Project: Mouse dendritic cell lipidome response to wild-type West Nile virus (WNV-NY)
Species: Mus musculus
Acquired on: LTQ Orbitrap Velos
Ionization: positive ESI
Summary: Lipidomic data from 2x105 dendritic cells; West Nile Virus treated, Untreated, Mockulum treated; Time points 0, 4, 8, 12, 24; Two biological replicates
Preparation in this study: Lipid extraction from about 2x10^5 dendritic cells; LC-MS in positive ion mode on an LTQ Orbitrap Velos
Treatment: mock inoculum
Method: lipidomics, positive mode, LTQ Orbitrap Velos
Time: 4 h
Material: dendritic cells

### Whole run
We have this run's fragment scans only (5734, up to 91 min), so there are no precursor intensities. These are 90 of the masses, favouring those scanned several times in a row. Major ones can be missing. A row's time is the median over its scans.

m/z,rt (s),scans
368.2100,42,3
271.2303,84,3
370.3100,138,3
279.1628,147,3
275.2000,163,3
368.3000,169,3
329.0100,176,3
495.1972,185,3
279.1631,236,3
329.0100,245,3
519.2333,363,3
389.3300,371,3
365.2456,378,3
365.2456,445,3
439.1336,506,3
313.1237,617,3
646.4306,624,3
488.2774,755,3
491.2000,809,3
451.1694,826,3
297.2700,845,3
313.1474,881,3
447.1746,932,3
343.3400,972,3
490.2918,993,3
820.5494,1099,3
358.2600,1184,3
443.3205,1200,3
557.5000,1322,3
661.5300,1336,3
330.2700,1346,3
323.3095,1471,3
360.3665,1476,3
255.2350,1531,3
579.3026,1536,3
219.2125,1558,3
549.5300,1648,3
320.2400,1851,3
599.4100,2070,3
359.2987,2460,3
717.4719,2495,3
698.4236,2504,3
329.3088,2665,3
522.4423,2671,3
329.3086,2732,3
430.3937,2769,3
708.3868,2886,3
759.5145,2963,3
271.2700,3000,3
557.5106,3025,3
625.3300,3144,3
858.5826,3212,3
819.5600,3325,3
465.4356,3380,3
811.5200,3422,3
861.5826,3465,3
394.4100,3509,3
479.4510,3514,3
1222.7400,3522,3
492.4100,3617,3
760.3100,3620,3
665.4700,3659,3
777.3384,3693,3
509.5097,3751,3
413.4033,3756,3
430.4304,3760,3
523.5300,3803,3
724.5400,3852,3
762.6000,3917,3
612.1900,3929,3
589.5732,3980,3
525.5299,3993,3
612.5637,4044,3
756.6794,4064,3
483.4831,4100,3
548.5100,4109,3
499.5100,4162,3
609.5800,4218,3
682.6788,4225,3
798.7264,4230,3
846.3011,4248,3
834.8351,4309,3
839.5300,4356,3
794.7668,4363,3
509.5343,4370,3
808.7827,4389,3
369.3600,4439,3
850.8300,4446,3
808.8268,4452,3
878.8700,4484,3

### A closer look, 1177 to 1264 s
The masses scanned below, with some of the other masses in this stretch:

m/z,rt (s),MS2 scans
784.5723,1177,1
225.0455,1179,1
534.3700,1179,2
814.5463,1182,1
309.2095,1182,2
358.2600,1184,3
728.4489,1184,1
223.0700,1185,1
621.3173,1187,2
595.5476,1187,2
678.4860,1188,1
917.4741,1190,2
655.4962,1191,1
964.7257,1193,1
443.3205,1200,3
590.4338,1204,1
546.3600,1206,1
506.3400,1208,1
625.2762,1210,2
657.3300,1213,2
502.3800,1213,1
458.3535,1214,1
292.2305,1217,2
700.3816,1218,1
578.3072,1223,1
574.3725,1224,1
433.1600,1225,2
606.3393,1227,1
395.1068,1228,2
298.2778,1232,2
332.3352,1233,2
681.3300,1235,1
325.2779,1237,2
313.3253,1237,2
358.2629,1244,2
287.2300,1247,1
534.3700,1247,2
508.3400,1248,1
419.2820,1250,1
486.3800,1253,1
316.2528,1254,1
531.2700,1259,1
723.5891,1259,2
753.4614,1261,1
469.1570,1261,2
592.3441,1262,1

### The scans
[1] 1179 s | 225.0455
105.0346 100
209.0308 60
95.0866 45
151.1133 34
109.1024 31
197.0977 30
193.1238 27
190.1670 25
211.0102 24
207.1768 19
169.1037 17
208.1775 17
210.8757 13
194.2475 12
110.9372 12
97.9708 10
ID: No confident formula. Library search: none.

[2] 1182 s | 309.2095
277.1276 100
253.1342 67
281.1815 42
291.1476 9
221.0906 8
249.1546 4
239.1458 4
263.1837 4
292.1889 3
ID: Composition C18H29O4+; not identified further. This scan alone may not settle the call. Some main peaks are unassigned, so the spectrum may be mixed.

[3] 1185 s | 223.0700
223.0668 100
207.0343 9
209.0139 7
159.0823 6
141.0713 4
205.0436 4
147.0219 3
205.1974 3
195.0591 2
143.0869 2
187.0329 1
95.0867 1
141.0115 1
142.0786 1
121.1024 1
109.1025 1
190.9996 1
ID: No confident formula. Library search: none.

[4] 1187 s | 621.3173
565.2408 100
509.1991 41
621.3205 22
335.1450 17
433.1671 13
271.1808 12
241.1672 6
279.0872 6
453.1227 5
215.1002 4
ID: Composition C33H51O7P2+; not identified further. This scan alone may not settle the call. Some main peaks are unassigned, so the spectrum may be mixed.

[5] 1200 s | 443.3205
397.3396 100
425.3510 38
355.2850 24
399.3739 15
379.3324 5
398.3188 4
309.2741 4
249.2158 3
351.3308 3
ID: Composition C28H43O4+; not identified further. This scan alone may not settle the call. Some main peaks are unassigned, so the spectrum may be mixed.

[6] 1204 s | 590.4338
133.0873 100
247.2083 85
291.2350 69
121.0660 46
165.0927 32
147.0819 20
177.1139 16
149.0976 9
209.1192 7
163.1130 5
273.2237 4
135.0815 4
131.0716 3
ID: [M+NH4]+ of C31H56O9; a weak lead is CCCCCCCCCc1ccc(OCCOCCOCCOCCOCCOCCOCCOCCO)cc1 or something close to it.
Fragment ions: 121.0660 C8H9O+; 147.0819 C10H11O+; 149.0976 C10H13O+; 163.1130 C11H15O+; 165.0927 C10H13O2+; 209.1192 C12H17O3+; 247.2083 C17H27O+; 273.2237 C19H29O+; 291.2350 C19H31O2+
Possible structures for C31H56O9 [M+NH4]+ (probability): 0.39 CCCCCCCCCc1ccc(OCCOCCOCCOCCOCCOCCOCCOCCO)cc1; 0.04 CCC(C)CCC(CC)c1ccc(OCCOCCOCCOCCOCCOCCOCCOCCO)cc1; 0.04 CCCCCCC(C)(C)c1ccc(OCCOCCOCCOCCOCCOCCOCCOCCO)cc1; 0.03 CCCCC(CCCC)c1ccc(OCCOCCOCCOCCOCCOCCOCCOCCO)cc1; 0.50 other

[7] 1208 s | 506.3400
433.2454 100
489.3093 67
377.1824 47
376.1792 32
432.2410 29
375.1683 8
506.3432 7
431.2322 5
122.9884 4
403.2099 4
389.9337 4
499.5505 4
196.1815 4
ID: Ranked ion formulas (unconfirmed): C25H48NO9+, score 0.08. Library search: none.

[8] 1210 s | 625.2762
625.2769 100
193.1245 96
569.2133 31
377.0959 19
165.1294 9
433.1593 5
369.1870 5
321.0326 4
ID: Losses from the precursor: C4H8 to 569.2133. Ranked ion formulas (unconfirmed): C27H45O16+, score 0.72. Top candidate: [M+H]+ of C27H44O16. Under C27H45O16+: fragments: 569.2133 C23H37O16+, 433.1593 C15H29O14+, 377.0959 C11H21O14+, 193.1245 C12H17O2+, 165.1294 C11H17O+. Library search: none.

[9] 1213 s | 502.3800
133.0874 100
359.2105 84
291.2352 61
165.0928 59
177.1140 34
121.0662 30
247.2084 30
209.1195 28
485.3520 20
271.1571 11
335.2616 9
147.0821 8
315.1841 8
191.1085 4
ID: [M+NH4]+ of C27H48O7; a weak lead is CCCCCCCCCc1ccc(OCCOCCOCCOCCOCCOCCO)cc1 or something close to it.
Fragment ions: 121.0662 C8H9O+; 147.0821 C10H11O+; 165.0928 C10H13O2+; 209.1195 C12H17O3+; 247.2084 C17H27O+; 271.1571 C14H23O5+; 315.1841 C16H27O6+ (loss of C11H25NO); 359.2105 C18H31O7+ (loss of C9H21N); 485.3520 C27H49O7+ (loss of NH3)
Possible structures for C27H48O7 [M+NH4]+ (probability): 0.37 CCCCCCCCCc1ccc(OCCOCCOCCOCCOCCOCCO)cc1; 0.29 CCCCCCC(C)(C)c1ccc(OCCOCCOCCOCCOCCOCCO)cc1; 0.04 CCC(C)CCC(CC)c1ccc(OCCOCCOCCOCCOCCOCCO)cc1; 0.30 other

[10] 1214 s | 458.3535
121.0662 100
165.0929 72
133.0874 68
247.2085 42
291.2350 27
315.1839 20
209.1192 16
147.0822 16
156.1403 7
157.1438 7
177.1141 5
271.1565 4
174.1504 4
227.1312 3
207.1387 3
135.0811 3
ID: Composition C25H48NO6+; not identified further.
Fragment ions: 121.0662 C8H9O+; 147.0822 C10H11O+; 156.1403 C9H18NO+; 165.0929 C10H13O2+; 209.1192 C12H17O3+; 247.2085 C17H27O+; 315.1839 C16H27O6+ (loss of C9H21N)

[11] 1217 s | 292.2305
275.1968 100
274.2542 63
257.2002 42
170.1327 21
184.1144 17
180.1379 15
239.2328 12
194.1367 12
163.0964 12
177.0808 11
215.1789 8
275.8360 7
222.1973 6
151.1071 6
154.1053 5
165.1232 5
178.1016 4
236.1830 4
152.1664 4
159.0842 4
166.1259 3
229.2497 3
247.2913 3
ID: Composition C18H30NO2+; not identified further. This scan alone may not settle the call. Some main peaks are unassigned, so the spectrum may be mixed.

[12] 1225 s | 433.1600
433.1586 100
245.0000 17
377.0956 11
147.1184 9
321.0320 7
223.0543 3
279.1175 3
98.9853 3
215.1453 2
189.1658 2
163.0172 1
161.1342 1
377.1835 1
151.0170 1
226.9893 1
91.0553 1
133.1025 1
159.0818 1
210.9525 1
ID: Fragments with one fitting formula: 161.1342 C12H17+, 147.1184 C11H15+. No confident formula. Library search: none.

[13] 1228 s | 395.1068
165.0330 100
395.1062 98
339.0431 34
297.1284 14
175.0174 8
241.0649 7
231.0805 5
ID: Losses from the precursor: C4H8 to 339.0431, H3PO4 to 297.1284. Ranked ion formulas (unconfirmed): C19H20N2NaO4S+, score 0.08. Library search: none.

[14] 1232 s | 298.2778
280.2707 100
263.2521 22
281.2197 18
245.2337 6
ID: Best ion formula, uncertain: C18H36NO2+.

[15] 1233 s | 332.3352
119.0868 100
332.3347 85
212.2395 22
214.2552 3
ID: Likely dodecyl-[(4-ethylphenyl)methyl]-dimethylazanium, CCCCCCCCCCCC[N+](C)(C)Cc1ccc(CC)cc1 or a close isomer (C23H42N, [M]+). Likely class: Benzene and substituted derivatives.
Fragment ions: 119.0868 C9H11+; 212.2395 C14H30N+ (loss of C9H12); 332.3347 precursor

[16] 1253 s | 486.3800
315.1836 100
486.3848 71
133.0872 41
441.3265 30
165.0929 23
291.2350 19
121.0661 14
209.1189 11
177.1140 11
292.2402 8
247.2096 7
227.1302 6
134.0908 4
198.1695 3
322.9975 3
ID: Ion C27H52NO6+, likely [M+NH4]+ of C27H48O6; structure open.
Fragment ions: 121.0661 C8H9O+; 165.0929 C10H13O2+; 209.1189 C12H17O3+; 227.1302 C12H19O4+; 247.2096 C17H27O+; 315.1836 C16H27O6+ (loss of C11H25N); 441.3265 C25H45O6+ (loss of C2H7N); 486.3848 precursor

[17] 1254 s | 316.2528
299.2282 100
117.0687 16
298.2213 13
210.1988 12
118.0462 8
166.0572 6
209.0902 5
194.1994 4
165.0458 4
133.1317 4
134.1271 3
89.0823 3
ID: Losses from the precursor: NH3 to 299.2282. No confident formula. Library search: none.

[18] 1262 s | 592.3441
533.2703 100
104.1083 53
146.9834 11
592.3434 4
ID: Tentatively the lipid LPC 22:5 (C30H52NO7P, [M+Na]+).
Fragment ions: 104.1083 C5H14NO+; 146.9834 C2H5NaO4P+; 533.2703 C27H43NaO7P+ (loss of C3H9N); 592.3434 precursor

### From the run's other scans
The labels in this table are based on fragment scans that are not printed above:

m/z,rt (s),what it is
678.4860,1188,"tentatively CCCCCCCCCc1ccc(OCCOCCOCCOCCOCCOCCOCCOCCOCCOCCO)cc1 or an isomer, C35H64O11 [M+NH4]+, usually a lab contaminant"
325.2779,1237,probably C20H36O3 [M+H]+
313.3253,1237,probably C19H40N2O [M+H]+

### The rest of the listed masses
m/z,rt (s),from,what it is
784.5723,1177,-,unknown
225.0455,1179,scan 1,unknown
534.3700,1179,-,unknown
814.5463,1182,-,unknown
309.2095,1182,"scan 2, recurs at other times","probably C18H29O4+ (the spectrum may be mixed) (perhaps background, or a peak's tail)"
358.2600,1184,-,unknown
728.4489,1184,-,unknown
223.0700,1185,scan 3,unknown
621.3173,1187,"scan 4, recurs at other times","probably C33H51O7P2+ (the spectrum may be mixed) (perhaps background, or a peak's tail)"
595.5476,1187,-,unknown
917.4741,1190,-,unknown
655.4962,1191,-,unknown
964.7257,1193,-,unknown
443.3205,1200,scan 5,probably C28H43O4+ (the spectrum may be mixed)
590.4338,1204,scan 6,"tentatively CCCCCCCCCc1ccc(OCCOCCOCCOCCOCCOCCOCCOCCO)cc1 or an isomer, C31H56O9 [M+NH4]+, usually a lab contaminant"
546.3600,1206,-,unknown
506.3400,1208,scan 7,unknown
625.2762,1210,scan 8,unknown
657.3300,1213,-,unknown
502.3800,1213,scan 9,"tentatively CCCCCCCCCc1ccc(OCCOCCOCCOCCOCCOCCO)cc1 or an isomer, C27H48O7 [M+NH4]+, usually a lab contaminant"
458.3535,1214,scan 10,C25H48NO6+
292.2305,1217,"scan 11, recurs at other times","probably C18H30NO2+ (the spectrum may be mixed) (perhaps background, or a peak's tail)"
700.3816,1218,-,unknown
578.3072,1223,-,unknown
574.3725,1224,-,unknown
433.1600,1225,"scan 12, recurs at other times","unknown (perhaps background, or a peak's tail)"
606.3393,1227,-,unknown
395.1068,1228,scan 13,unknown
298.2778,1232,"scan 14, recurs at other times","tentatively C18H36NO2+ (perhaps background, or a peak's tail)"
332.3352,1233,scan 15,"likely dodecyl-[(4-ethylphenyl)methyl]-dimethylazanium or an isomer, C23H42N [M]+, usually a lab contaminant"
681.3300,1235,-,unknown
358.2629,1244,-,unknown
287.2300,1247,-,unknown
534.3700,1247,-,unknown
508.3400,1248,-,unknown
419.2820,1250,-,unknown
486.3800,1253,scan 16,probably C27H48O6 [M+NH4]+
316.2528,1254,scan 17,unknown
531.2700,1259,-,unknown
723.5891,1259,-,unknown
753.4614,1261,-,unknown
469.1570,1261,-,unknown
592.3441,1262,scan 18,"tentatively LPC 22:5, C30H52NO7P [M+Na]+"